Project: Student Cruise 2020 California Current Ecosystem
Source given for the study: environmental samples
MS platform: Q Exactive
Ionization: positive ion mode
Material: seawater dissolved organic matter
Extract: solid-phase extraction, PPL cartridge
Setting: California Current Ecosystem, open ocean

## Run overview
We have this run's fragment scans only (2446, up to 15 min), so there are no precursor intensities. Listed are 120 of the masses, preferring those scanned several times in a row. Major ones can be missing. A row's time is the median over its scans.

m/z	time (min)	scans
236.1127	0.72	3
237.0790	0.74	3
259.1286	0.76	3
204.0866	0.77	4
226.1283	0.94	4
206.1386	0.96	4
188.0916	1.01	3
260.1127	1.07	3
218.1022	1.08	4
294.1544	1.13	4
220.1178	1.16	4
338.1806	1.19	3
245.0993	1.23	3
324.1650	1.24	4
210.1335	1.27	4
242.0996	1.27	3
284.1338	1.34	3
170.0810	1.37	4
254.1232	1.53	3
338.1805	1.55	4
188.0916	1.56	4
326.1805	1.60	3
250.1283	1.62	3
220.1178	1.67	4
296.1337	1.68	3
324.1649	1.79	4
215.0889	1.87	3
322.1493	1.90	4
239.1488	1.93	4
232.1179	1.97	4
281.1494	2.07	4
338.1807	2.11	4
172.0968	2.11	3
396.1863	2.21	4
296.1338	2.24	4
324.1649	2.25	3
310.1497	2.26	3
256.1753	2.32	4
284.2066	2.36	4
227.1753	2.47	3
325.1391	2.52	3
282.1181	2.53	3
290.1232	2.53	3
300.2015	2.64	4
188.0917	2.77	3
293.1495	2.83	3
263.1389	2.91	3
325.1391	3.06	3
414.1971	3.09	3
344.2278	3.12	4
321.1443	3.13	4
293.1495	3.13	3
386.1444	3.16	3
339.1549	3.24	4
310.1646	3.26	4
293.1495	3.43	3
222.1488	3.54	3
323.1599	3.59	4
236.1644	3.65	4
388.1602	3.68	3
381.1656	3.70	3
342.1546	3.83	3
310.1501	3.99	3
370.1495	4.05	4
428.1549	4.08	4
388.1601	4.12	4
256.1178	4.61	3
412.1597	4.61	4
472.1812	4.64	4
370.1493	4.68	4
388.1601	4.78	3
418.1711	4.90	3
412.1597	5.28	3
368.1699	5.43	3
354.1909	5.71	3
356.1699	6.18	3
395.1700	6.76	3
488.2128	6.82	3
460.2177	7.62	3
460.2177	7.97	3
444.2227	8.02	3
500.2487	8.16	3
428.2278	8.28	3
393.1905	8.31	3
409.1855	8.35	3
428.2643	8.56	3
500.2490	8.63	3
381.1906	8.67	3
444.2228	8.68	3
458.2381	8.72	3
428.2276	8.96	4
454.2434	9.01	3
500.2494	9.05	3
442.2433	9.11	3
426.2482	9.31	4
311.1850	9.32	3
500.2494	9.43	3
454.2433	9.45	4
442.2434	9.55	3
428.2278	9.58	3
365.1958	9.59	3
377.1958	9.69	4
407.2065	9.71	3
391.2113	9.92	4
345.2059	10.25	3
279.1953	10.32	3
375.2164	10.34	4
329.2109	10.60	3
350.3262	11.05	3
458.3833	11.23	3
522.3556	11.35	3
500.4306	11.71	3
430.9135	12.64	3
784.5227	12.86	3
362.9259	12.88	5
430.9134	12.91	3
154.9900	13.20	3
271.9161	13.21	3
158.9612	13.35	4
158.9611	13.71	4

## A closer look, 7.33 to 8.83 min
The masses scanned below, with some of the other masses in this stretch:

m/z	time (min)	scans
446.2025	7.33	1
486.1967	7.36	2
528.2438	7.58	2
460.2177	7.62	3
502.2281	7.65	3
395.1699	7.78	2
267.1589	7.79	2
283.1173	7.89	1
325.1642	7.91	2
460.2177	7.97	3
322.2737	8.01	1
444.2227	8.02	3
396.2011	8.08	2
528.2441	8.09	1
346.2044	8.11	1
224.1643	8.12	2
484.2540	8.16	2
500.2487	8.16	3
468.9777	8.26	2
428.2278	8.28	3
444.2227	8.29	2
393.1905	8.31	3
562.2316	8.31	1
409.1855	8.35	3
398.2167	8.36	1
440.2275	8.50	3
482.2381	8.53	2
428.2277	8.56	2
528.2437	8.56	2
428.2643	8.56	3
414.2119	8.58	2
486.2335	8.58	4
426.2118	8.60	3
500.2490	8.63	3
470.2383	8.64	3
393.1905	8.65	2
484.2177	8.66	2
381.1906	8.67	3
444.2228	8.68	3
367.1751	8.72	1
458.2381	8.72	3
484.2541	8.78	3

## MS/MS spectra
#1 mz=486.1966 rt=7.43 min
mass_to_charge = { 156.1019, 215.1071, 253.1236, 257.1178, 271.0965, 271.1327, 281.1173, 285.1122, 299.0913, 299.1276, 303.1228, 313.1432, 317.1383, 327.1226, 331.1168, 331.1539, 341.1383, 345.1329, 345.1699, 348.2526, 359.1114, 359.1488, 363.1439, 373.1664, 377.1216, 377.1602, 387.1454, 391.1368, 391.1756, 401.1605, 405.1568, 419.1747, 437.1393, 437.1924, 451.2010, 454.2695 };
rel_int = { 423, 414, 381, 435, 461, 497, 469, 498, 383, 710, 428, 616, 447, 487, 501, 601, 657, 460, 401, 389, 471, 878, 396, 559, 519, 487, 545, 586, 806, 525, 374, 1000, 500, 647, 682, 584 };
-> Ion formula probably C22H32NO11+.

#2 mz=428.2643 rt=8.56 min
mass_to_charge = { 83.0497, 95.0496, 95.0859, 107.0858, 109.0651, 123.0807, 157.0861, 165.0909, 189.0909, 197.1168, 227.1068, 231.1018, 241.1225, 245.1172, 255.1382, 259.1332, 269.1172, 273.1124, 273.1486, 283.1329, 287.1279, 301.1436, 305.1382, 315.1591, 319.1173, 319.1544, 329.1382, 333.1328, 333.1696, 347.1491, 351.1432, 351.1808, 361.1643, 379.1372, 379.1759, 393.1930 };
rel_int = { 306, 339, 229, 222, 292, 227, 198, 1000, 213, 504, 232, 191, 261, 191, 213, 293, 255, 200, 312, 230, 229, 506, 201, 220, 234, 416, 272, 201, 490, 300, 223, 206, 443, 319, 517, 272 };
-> Ion formula probably C22H38NO7+. Some main peaks are unassigned, so the spectrum may be mixed.

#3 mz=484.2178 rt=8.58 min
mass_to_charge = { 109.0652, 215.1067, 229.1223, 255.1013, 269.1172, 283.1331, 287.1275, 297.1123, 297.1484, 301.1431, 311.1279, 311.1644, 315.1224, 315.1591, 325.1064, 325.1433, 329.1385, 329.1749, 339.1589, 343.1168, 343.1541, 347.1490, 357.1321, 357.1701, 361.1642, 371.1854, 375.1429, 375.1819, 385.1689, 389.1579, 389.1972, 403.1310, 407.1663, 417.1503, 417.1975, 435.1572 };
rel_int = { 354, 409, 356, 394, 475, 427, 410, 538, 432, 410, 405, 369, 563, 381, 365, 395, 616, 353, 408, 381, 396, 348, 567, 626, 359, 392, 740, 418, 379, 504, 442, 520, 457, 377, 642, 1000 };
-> Ion formula C23H34NO10+; adduct and structure open. A better scan would help confirm this.

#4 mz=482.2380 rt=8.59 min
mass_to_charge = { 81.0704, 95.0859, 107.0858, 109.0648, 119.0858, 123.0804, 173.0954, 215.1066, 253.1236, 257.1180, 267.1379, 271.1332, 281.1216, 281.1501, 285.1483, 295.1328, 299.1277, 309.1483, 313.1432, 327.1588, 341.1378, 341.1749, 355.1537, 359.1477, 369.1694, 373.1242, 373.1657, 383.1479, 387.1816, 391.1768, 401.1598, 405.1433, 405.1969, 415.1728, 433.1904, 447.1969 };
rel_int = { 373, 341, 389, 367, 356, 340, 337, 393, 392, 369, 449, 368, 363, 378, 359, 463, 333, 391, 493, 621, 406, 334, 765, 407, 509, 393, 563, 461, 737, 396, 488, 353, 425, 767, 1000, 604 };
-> Likely formula C24H32O9 ([M+NH4]+, ion C24H36NO9+).

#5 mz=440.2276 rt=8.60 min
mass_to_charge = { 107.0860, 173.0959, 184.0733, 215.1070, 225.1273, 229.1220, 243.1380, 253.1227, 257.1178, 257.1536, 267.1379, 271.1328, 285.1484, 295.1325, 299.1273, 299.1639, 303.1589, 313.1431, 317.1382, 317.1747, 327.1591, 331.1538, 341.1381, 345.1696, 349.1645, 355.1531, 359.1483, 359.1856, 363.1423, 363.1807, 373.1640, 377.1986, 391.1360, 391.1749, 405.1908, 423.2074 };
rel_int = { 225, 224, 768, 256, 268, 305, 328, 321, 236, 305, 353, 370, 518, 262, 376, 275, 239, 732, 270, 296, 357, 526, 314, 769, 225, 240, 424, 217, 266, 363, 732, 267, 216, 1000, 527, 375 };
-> Neutral losses: H2O + NH3 to 405.1908, C3H9NO2 to 349.1645. Small ions: 107.0860 C8H11+. Formula: undetermined. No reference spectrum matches.

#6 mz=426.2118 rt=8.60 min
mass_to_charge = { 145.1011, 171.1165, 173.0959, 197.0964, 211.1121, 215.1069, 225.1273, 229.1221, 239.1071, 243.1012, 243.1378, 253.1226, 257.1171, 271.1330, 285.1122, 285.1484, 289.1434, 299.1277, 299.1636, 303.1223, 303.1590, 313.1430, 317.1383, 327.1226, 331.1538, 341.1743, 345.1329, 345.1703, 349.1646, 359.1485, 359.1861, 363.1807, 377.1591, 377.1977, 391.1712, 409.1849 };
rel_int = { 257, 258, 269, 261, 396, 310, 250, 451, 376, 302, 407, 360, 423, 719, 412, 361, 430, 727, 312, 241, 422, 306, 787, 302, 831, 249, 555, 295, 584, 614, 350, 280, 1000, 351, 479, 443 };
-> Likely formula C21H28O8 ([M+NH4]+, ion C21H32NO8+).
Peaks:
  363.1807: C20H27O6+ (CH5NO2 lost)
  349.1646: C19H25O6+ (C2H7NO2 lost)
  345.1703: C20H25O5+
  317.1383: C18H21O5+
  303.1590: C18H23O4+
  299.1277: C18H19O4+
  289.1434: C17H21O4+
  285.1484: C18H21O3+
  243.1378: C16H19O2+
  229.1221: C15H17O2+
  225.1273: C16H17O+
  215.1069: C14H15O2+
  211.1121: C15H15O+
  197.0964: C14H13O+
  173.0959: C12H13O+
  171.1165: C13H15+
  145.1011: C11H13+

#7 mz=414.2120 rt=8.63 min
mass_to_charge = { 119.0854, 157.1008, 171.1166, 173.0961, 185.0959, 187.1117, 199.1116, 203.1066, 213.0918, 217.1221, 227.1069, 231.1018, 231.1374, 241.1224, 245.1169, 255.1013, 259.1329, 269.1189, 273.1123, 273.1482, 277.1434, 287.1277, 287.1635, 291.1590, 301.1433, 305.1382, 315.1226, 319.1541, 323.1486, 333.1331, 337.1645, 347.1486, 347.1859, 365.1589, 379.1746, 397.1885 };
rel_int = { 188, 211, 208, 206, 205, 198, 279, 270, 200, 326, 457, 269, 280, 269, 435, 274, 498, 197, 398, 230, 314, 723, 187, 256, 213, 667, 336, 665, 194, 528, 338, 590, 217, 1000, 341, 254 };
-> Likely formula C20H28O8 ([M+NH4]+, ion C20H32NO8+).

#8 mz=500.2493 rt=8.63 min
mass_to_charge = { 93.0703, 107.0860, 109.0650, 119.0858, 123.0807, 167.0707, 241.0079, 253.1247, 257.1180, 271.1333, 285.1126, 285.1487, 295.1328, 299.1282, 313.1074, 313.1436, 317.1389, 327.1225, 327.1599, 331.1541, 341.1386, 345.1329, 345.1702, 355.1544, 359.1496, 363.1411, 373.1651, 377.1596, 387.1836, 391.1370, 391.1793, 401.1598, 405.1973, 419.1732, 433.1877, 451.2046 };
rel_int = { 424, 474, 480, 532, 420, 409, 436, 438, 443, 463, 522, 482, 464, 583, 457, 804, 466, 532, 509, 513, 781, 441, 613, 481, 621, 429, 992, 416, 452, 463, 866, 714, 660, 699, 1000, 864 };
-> Ion formula probably C24H38NO10+.

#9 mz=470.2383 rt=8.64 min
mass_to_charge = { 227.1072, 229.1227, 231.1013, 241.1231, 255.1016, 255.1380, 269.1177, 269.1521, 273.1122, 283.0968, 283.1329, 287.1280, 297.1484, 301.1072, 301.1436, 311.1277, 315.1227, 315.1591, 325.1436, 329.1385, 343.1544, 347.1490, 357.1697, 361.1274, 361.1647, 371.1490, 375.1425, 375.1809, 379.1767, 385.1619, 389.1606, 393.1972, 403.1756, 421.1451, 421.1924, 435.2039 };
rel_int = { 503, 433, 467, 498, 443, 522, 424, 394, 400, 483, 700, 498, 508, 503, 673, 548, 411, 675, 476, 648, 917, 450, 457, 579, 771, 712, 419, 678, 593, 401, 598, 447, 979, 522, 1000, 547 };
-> Ion formula C23H36NO9+; adduct and structure open.

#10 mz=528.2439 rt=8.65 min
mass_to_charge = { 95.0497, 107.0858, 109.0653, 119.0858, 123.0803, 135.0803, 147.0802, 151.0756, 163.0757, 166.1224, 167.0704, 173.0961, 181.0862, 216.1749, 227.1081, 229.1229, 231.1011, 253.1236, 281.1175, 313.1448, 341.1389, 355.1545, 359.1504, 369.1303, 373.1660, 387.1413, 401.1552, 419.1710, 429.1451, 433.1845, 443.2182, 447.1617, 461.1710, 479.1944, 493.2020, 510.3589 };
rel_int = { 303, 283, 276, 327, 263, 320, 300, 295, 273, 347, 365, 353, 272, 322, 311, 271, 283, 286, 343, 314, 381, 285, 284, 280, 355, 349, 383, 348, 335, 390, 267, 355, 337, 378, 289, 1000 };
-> Ion formula probably C25H38NO11+.
Peaks:
  419.1710: C22H27O8+
  281.1175: C18H17O3+
  253.1236: C17H17O2+
  229.1229: C15H17O2+
  227.1081: C15H15O2+
  216.1749: C15H22N+
  181.0862: C10H13O3+
  173.0961: C12H13O+
  167.0704: C9H11O3+
  166.1224: C10H16NO+
  163.0757: C10H11O2+
  151.0756: C9H11O2+
  147.0802: C10H11O+
  135.0803: C9H11O+
  123.0803: C8H11O+
  119.0858: C9H11+
  109.0653: C7H9O+
  107.0858: C8H11+
  95.0497: C6H7O+

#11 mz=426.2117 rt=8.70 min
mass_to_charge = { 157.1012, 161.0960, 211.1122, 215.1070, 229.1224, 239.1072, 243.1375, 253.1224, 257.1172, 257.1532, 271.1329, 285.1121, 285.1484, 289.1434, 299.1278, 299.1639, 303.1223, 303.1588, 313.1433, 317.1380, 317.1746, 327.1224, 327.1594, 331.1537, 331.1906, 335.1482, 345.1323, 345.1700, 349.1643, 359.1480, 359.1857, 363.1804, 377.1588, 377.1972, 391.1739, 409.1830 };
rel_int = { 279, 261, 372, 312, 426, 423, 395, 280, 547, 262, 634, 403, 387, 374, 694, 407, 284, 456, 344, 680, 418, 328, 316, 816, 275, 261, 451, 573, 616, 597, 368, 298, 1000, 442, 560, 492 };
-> Likely formula C21H28O8 ([M+NH4]+, ion C21H32NO8+).

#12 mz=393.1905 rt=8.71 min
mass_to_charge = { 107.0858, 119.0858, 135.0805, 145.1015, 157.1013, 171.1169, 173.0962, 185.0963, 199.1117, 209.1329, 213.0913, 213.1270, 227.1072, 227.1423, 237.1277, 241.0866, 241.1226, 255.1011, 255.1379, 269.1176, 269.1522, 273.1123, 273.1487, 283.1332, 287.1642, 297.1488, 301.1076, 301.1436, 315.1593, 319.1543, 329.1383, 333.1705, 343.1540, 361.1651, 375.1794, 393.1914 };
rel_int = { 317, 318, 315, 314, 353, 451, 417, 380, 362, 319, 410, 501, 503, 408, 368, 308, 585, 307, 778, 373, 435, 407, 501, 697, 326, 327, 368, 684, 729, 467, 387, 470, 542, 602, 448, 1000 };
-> Likely formula C21H28O7 ([M+H]+, ion C21H29O7+).
Peaks:
  393.1914: C21H29O7+ precursor
  361.1651: C20H25O6+ (CH4O lost)
  343.1540: C20H23O5+
  333.1705: C19H25O5+ (C2H4O2 lost)
  319.1543: C18H23O5+ (C3H6O2 lost)
  315.1593: C19H23O4+ (C2H6O3 lost)
  301.1436: C18H21O4+ (C3H8O3 lost)
  297.1488: C19H21O3+
  287.1642: C18H23O3+
  283.1332: C18H19O3+
  273.1487: C17H21O3+
  273.1123: C16H17O4+
  255.1379: C17H19O2+
  241.1226: C16H17O2+
  227.1072: C15H15O2+
  213.0913: C14H13O2+
  209.1329: C16H17+
  199.1117: C14H15O+
  185.0963: C13H13O+
  173.0962: C12H13O+
  171.1169: C13H15+
  157.1013: C12H13+
  145.1015: C11H13+
  135.0805: C9H11O+
  119.0858: C9H11+
  107.0858: C8H11+

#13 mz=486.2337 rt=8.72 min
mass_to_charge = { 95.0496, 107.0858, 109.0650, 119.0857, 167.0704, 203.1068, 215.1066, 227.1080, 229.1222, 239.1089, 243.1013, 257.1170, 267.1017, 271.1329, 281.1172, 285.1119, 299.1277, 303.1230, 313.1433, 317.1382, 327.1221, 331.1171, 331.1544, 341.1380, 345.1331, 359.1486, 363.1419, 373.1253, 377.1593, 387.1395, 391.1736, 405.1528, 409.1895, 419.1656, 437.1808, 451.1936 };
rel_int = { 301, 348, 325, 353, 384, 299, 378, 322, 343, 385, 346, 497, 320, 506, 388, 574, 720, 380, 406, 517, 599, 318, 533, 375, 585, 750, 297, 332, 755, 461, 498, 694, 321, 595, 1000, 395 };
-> Likely formula C23H32O10 ([M+NH4]+, ion C23H36NO10+).

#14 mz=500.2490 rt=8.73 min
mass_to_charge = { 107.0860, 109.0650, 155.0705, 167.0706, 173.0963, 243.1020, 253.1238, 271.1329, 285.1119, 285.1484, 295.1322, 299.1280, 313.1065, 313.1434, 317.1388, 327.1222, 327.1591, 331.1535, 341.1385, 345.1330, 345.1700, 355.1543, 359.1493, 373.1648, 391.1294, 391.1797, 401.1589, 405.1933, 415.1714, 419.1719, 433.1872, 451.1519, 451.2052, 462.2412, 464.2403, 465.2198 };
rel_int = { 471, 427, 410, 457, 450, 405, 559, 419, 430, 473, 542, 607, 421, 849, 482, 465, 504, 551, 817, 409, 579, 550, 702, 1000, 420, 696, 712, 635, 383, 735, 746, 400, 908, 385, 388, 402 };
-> Likely formula C24H34O10 ([M+NH4]+, ion C24H38NO10+).

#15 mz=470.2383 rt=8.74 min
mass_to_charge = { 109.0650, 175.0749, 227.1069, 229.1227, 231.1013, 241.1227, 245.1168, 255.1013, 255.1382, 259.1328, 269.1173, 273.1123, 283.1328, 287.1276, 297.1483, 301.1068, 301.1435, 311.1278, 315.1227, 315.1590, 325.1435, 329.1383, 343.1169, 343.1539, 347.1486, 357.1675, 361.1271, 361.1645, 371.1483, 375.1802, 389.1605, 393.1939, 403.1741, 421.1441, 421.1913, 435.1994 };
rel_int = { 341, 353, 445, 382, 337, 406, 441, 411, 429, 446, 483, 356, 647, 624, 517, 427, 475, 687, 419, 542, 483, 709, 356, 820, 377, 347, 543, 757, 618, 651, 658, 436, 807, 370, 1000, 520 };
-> Likely formula C23H32O9 ([M+NH4]+, ion C23H36NO9+).

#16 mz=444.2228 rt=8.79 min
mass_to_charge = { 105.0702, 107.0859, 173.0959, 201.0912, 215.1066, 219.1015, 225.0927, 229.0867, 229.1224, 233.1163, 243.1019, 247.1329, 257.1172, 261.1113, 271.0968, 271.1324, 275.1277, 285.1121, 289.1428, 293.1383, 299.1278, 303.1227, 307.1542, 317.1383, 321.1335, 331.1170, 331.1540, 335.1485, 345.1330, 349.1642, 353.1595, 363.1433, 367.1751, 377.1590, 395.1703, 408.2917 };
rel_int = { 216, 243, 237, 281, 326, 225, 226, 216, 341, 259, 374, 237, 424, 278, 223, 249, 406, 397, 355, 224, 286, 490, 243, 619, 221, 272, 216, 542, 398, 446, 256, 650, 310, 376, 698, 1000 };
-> Likely formula C21H30O9 ([M+NH4]+, ion C21H34NO9+).

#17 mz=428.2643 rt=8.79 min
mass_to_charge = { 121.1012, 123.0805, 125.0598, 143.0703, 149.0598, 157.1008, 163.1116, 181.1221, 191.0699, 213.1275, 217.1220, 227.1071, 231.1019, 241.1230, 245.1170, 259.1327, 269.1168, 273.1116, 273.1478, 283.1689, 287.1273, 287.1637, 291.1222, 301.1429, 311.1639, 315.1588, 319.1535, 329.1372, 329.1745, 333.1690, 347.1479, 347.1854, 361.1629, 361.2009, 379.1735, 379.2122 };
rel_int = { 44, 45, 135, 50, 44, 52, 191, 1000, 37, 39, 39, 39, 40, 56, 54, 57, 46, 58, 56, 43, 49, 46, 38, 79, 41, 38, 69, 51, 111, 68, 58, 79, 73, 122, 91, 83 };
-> Likely formula C22H34O7 ([M+NH4]+, ion C22H38NO7+).
Peaks:
  379.2122: C21H31O6+
  347.1854: C20H27O5+
  181.1221: C11H17O2+
  163.1116: C11H15O+
  157.1008: C12H13+
  149.0598: C9H9O2+
  143.0703: C7H11O3+
  125.0598: C7H9O2+
  123.0805: C8H11O+
  121.1012: C9H13+

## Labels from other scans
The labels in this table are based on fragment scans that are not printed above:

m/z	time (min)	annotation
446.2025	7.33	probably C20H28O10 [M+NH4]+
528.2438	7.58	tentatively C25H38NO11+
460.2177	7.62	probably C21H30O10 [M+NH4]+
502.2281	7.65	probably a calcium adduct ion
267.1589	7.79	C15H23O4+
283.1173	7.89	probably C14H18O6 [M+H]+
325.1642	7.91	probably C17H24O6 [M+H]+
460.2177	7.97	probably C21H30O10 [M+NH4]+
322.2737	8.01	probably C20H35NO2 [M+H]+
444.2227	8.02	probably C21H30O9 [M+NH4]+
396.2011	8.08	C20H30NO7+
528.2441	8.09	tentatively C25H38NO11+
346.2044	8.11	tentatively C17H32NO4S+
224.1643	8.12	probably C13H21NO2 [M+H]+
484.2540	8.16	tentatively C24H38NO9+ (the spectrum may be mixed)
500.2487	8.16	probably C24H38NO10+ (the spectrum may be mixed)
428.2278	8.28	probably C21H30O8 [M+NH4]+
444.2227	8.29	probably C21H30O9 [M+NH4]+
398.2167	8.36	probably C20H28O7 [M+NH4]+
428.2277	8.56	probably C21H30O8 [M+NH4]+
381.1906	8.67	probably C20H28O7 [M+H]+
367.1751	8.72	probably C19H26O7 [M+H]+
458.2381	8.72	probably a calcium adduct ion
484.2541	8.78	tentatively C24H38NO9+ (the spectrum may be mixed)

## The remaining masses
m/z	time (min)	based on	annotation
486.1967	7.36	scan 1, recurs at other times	tentatively C22H32NO11+ (perhaps background, or a peak's tail)
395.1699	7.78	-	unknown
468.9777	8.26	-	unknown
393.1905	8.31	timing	probably [M+H-H2O]+ of the molecule that gives 428.2278 (C21H30O8)
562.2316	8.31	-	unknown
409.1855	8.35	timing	probably [M+H-H2O]+ of the molecule that gives 444.2227 (C21H30O9)
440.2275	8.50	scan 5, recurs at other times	unknown (perhaps background, or a peak's tail)
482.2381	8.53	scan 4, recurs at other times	probably C24H32O9 [M+NH4]+ (perhaps background, or a peak's tail)
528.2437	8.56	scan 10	tentatively C25H38NO11+
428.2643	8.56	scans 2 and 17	probably C22H34O7 [M+NH4]+
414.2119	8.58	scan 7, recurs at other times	probably C20H28O8 [M+NH4]+ (perhaps background, or a peak's tail)
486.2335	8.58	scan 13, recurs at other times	probably C23H32O10 [M+NH4]+ (perhaps background, or a peak's tail)
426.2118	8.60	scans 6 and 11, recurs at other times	probably C21H28O8 [M+NH4]+ (perhaps background, or a peak's tail)
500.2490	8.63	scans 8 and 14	probably C24H34O10 [M+NH4]+
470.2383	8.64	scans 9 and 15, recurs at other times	probably C23H32O9 [M+NH4]+ (perhaps background, or a peak's tail)
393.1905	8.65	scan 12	probably C21H28O7 [M+H]+
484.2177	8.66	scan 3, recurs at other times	probably C23H34NO10+ (perhaps background, or a peak's tail)
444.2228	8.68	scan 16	probably C21H30O9 [M+NH4]+

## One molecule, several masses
- At 8.28 min, 2 masses probably come from one molecule, C21H30O8: 428.2278 [M+NH4]+ and 393.1905 [M+H-H2O]+.
- At 8.29 min, 2 masses probably come from one molecule, C21H30O9: 444.2227 [M+NH4]+ and 409.1855 [M+H-H2O]+.